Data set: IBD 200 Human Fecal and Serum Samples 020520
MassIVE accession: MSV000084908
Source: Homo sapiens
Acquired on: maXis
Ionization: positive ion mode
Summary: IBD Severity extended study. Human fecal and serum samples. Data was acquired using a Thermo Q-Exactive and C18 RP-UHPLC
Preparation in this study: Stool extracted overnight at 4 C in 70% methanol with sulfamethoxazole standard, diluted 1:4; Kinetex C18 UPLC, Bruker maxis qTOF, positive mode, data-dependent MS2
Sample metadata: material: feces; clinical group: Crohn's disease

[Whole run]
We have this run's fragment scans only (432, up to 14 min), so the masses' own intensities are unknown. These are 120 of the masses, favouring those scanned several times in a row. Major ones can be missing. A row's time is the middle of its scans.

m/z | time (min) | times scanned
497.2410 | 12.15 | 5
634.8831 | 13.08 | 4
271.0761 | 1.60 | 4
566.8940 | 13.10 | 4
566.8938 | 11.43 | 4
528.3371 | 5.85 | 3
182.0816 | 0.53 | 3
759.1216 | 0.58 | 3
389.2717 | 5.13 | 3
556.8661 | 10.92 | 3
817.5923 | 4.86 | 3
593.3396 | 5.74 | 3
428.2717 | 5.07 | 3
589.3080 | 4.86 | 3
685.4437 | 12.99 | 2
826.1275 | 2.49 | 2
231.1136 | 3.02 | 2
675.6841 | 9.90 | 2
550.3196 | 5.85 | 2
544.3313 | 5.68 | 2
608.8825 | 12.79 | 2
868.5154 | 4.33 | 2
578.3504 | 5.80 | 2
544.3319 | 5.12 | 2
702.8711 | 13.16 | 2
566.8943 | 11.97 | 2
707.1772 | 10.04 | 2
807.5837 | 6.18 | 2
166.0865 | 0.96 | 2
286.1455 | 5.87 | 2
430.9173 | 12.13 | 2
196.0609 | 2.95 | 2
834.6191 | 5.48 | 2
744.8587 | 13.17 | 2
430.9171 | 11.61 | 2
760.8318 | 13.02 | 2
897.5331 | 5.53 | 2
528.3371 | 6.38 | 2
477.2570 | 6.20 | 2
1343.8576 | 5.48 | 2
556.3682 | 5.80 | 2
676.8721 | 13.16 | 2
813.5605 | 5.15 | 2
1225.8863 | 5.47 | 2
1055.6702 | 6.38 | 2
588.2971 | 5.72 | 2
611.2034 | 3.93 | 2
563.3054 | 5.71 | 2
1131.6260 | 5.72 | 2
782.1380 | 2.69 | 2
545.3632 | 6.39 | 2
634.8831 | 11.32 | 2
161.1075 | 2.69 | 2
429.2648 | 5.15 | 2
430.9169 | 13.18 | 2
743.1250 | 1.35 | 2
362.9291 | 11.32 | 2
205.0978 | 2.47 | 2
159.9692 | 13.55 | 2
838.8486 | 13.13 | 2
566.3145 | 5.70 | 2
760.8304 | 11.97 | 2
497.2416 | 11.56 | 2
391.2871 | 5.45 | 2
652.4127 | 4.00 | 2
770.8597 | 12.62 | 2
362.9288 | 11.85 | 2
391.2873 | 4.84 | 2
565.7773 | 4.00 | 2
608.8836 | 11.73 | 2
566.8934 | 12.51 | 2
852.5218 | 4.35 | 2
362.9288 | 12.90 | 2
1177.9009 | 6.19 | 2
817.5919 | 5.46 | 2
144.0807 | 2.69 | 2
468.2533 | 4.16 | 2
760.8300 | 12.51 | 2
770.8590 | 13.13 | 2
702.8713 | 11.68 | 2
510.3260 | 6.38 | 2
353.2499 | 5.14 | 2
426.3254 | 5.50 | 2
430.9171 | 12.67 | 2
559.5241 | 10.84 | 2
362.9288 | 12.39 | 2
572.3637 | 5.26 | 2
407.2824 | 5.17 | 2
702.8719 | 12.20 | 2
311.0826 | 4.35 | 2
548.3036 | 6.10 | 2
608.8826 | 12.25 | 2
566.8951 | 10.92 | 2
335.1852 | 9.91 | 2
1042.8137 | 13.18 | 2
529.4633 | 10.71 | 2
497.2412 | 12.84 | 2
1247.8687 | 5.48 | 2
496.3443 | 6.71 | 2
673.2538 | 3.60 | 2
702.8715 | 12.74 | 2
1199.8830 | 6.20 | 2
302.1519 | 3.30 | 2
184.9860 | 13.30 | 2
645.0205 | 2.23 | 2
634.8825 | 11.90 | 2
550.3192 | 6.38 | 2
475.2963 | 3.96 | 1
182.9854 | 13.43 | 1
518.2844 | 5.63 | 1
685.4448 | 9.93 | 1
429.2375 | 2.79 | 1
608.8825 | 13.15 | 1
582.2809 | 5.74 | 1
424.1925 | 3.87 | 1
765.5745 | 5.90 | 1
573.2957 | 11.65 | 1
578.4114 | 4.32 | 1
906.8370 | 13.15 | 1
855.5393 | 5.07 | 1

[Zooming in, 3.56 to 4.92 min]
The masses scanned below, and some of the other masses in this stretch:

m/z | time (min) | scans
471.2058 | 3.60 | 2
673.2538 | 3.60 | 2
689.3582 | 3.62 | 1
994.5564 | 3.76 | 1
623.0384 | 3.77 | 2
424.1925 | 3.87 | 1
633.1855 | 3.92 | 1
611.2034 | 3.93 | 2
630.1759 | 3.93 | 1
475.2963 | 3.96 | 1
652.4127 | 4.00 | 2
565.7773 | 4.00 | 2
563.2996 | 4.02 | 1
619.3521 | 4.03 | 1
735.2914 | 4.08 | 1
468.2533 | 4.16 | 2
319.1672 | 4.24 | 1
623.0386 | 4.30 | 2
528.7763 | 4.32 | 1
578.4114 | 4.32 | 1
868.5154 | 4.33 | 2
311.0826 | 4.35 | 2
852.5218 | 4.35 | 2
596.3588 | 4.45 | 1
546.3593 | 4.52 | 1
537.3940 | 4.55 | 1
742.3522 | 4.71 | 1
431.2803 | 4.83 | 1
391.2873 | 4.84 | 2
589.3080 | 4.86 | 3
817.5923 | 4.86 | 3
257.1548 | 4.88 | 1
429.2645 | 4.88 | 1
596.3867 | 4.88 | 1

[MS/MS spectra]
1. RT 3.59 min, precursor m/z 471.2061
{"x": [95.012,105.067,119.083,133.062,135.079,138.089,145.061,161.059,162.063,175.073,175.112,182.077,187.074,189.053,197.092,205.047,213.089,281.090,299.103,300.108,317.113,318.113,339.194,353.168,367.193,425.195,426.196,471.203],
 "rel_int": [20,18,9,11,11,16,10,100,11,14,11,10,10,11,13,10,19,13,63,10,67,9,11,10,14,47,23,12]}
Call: Tentatively Limonin, CC1(C)OC2CC(=O)OCC23C1CC(=O)C1(C)C3CCC2(C)C(c3ccoc3)OC(=O)C3OC321 or a related isomer (C26H30O8, [M+H]+).

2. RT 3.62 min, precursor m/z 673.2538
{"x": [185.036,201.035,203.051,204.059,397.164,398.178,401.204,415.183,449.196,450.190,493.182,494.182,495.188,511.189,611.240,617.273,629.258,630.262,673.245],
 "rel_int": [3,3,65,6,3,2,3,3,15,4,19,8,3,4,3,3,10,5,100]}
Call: Tentatively CC1(C)OC2CC(=O)OCC23C1CC(=O)C1(C)C3CCC(C)(C(OC2OC(CO)C(O)C(O)C2O)c2ccoc2)C12OC2C(=O)O or a related isomer (C32H42O14, [M+Na]+). Class: Prenol lipids.
Peak formulas, by exact mass:
  673.245 C32H42NaO14+ (precursor)
  611.240 C31H40NaO11+ (CH2O3 lost)
  511.189 C26H32NaO9+
  415.183 C25H28NaO4+
  203.051 C6H12NaO6+
  201.035 C6H10NaO6+

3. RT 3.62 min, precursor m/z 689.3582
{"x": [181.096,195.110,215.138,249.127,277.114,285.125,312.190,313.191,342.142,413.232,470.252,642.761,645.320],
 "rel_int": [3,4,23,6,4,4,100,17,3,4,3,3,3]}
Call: C33H49N6O10+; most likely C33H48N6O10 as [M+H]+. No structure assigned. Class: Polypeptides.
Chance of each structure for C33H48N6O10 [M+H]+:
  0.21 CC(C)C(NC(=O)C1CCCN1C(=O)C1CCCN1C(=O)C(NC(=O)C(Cc1ccccc1)NC(=O)C(N)CCC(=O)O)C(C)O)C(=O)O (in silico)
  0.79 none of these
Peak formulas, by exact mass:
  215.138 C10H19N2O3+

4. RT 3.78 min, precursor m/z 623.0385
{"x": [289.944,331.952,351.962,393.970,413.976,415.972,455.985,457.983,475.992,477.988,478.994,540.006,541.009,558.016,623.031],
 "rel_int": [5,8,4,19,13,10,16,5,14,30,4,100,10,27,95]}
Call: Likely inorganic or metal-containing ion. This scan alone may not settle the call.

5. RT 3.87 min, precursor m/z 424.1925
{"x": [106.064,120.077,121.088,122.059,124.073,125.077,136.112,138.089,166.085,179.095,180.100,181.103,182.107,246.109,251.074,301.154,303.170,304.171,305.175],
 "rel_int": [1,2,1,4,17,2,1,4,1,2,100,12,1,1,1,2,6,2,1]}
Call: Formula candidates: C20H30N3O5S+ 0.13.

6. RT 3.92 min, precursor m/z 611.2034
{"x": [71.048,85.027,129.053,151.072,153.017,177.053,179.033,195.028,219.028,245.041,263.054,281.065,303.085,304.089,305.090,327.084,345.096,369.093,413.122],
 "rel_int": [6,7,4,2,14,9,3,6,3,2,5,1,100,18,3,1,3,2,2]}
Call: Tentatively Hesperidin, COc1ccc(C2CC(=O)c3c(O)cc(OC4OC(COC5OC(C)C(O)C(O)C5O)C(O)C(O)C4O)cc3O2)cc1O or a related isomer (C28H34O15, [M+H]+). Class: Flavonoids.
Peak formulas, by exact mass:
  303.085 C16H15O6+
  263.054 C13H11O6+
  195.028 C9H7O5+
  177.053 C10H9O3+
  153.017 C7H5O4+
  129.053 C6H9O3+
  85.027 C4H5O2+
  71.048 C4H7O+

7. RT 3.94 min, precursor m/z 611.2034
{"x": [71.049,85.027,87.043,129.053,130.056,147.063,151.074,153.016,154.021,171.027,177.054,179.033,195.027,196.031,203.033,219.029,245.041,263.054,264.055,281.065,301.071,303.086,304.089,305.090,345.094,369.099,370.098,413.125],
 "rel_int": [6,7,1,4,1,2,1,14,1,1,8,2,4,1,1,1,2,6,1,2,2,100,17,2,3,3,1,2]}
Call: Tentatively Hesperidin, COc1ccc(C2CC(=O)c3c(O)cc(OC4OC(COC5OC(C)C(O)C(O)C5O)C(O)C(O)C4O)cc3O2)cc1O or a related isomer (C28H34O15, [M+H]+).

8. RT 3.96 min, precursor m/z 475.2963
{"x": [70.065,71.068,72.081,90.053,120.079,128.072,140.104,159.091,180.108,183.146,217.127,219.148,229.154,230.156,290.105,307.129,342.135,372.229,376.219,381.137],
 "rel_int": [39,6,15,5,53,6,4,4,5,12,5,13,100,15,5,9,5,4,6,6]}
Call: C25H39N4O5+; most likely C25H38N4O5 as [M+H]+. No structure assigned. Class: Polypeptides.
Chance of each structure for C25H38N4O5 [M+H]+:
  0.08 CCC(C)C(NC(=O)C1CCCN1C(=O)C(Cc1ccccc1)NC(=O)C(N)C(C)C)C(=O)O (in silico)
  0.07 CC(C)CC(NC(=O)C1CCCN1C(=O)C(Cc1ccccc1)NC(=O)C(N)C(C)C)C(=O)O (in silico)
  0.85 none of these
Peak formulas, by exact mass:
  376.219 C20H30N3O4+ (C5H9NO lost)
  229.154 C11H21N2O3+
  219.148 C13H19N2O+
  217.127 C8H17N4O3+
  183.146 C10H19N2O+
  120.079 C8H10N+
  90.053 C3H8NO2+
  72.081 C4H10N+
  70.065 C4H8N+

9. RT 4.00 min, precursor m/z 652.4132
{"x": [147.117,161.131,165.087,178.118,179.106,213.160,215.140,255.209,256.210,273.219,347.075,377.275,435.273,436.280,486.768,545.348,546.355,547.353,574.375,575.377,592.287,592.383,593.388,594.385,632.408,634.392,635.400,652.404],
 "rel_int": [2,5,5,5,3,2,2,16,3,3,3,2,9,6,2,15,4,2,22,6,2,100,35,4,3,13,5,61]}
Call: Precursor loses H2O to 634.392, C2H4O2 to 592.383.

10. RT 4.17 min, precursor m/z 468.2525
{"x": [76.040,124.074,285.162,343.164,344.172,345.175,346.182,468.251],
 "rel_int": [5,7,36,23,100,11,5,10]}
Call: Small ions: 76.040 C2H6NO2+. Formula candidates: C26H34N3O5+ 0.39.

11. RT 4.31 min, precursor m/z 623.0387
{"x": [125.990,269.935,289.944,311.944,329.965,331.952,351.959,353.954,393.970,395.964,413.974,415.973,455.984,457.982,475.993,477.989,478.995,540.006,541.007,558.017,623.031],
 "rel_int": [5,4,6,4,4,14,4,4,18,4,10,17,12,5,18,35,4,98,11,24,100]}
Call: Likely inorganic or metal-containing ion. This scan alone may not settle the call.

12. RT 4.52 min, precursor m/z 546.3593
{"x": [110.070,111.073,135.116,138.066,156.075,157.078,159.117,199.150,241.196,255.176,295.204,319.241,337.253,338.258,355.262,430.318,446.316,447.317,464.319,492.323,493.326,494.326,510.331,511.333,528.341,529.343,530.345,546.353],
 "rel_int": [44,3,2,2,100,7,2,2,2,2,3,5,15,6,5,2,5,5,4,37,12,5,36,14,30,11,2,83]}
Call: Level 3: related to the [M+H]+ ion of His-HDCA, CC(CCC(=O)NC(Cc1c[nH]cn1)C(=O)O)C1CCC2C3CC(O)C4CC(O)CCC4(C)C3CCC12C, with +O (+15.9949 Da). That gives C30H47N3O6 ([M+H]+). The scaffold is a hypothesis.
Peak formulas, by exact mass:
  546.353 C30H48N3O6+ (precursor)
  156.075 C6H10N3O2+
  135.116 C10H15+
  110.070 C5H8N3+

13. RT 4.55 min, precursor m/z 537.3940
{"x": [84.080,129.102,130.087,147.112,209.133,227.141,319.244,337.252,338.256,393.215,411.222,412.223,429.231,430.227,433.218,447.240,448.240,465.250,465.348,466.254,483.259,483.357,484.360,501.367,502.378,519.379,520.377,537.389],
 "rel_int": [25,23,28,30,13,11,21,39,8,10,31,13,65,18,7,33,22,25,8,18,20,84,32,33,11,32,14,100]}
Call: Precursor loses 2 H2O to 501.367. Small ions: 129.102 C6H13N2O+, 84.080 C5H10N+. Possible markers: 84.080 (lysine or pipecolate immonium).

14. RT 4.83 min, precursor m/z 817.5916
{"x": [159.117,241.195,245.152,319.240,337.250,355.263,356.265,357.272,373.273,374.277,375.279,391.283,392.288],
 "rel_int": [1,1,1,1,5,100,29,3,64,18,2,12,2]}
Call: Ion formula C48H81O10+; adduct and structure open.

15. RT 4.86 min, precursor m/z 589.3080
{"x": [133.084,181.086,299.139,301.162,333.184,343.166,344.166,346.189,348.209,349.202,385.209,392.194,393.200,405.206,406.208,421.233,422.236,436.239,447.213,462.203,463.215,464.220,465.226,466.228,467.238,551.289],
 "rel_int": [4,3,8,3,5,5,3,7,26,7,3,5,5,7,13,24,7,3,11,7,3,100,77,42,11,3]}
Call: C33H41N4O6+; most likely C33H40N4O6 as [M+H]+. No structure assigned. Class: Tetrapyrroles and derivatives.
Chance of each structure for C33H40N4O6 [M+H]+:
  0.13 CC=C1C(=CC2=NC(=Cc3[nH]c(CC4NC(=O)C(CC)=C4C)c(C)c3CCC(=O)O)C(CCC(=O)O)=C2C)NC(=O)C1C (in silico)
  0.87 none of these
Peak formulas, by exact mass:
  466.228 C26H32N3O5+
  464.220 C31H30NO3+
  462.203 C31H28NO3+
  447.213 C28H31O5+
  406.208 C24H28N3O3+
  405.206 C20H29N4O5+
  349.202 C14H29N4O6+
  348.209 C15H30N3O6+
  346.189 C22H24N3O+
  343.166 C24H23O2+
  333.184 C23H25O2+
  299.139 C22H19O+

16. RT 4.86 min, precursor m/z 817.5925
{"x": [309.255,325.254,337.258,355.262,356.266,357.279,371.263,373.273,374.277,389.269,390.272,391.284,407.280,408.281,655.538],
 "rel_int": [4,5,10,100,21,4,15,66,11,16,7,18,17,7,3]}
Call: Tentative composition C48H81O10+. This ion alone may not settle the call.

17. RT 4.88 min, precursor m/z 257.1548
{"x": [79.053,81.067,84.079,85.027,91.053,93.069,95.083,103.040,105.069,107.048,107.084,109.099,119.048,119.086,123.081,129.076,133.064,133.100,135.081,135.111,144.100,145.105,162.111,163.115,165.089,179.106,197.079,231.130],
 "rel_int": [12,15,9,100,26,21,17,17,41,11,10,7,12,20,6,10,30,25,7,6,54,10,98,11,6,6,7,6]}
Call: Small ions: 107.084 C8H11+, 93.069 C7H9+, 85.027 C4H5O2+, 84.079 C5H10N+, 79.053 C6H7+.

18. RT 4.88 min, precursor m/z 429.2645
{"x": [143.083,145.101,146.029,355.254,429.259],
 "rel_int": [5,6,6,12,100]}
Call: Tentative composition C24H38NaO5+. This scan alone may not settle the call.

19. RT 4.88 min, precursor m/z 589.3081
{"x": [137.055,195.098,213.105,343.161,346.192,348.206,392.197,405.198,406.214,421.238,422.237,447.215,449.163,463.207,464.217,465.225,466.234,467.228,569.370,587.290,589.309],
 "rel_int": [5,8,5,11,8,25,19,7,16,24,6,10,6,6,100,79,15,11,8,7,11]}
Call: C33H41N4O6+; most likely C33H40N4O6 as [M+H]+. No structure assigned. Class: Tetrapyrroles and derivatives.
Chance of each structure for C33H40N4O6 [M+H]+:
  0.13 CC=C1C(=CC2=NC(=Cc3[nH]c(CC4NC(=O)C(CC)=C4C)c(C)c3CCC(=O)O)C(CCC(=O)O)=C2C)NC(=O)C1C (in silico)
  0.87 none of these
Peak formulas, by exact mass:
  466.234 C31H32NO3+
  464.217 C31H30NO3+
  463.207 C28H31O6+
  449.163 C25H25N2O6+
  422.237 C25H32N3O3+
  421.238 C21H33N4O5+
  406.214 C29H28NO+
  405.198 C21H29N2O6+
  392.197 C28H26NO+
  348.206 C22H26N3O+
  346.192 C15H28N3O6+
  343.161 C19H23N2O4+
  213.105 C6H17N2O6+
  137.055 C3H9N2O4+

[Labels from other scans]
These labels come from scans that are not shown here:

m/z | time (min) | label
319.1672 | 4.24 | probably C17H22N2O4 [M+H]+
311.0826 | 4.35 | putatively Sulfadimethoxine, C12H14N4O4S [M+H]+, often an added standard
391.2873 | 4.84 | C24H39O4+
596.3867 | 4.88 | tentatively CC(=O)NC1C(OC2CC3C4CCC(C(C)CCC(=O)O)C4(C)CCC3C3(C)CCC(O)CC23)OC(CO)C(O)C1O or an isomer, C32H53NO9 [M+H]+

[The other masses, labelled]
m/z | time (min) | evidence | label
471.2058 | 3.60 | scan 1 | tentatively Limonin or an isomer, C26H30O8 [M+H]+
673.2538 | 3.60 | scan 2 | tentatively CC1(C)OC2CC(=O)OCC23C1CC(=O)C1(C)C3CCC(C)(C(OC2OC(CO)C(O)C(O)C2O)c2ccoc2)C12OC2C(=O)O or an isomer, C32H42O14 [M+Na]+
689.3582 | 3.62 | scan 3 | probably C33H48N6O10 [M+H]+
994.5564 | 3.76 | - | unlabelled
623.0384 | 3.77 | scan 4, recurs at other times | probably an inorganic or metal-containing ion (perhaps background, or a peak's tail)
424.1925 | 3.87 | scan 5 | unlabelled
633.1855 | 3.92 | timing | probably [M+Na]+ of the molecule that gives 611.2034 (tentatively Hesperidin or an isomer)
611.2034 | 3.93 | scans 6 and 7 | tentatively Hesperidin or an isomer, C28H34O15 [M+H]+
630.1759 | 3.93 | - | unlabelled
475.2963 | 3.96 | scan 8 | probably C25H38N4O5 [M+H]+
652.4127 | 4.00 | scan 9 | unlabelled
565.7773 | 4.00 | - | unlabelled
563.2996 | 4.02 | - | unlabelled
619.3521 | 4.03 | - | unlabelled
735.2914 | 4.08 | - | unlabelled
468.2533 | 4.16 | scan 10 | unlabelled
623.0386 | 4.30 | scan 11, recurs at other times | probably an inorganic or metal-containing ion (perhaps background, or a peak's tail)
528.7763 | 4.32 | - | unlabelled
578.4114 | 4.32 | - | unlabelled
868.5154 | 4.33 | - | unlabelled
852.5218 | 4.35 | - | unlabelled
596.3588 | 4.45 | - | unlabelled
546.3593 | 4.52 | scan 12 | probably C30H47N3O6 [M+H]+
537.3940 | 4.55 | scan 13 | unlabelled
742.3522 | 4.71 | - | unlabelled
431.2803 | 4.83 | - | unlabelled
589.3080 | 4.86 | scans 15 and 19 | probably C33H40N4O6 [M+H]+
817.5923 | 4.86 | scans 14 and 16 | probably C48H81O10+
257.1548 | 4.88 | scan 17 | unlabelled
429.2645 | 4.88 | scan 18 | tentatively C24H38NaO5+

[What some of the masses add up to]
- At 3.93 min, 2 masses probably come from one molecule, tentatively Hesperidin or an isomer (C28H34O15): 611.2034 [M+H]+ and 633.1855 [M+Na]+.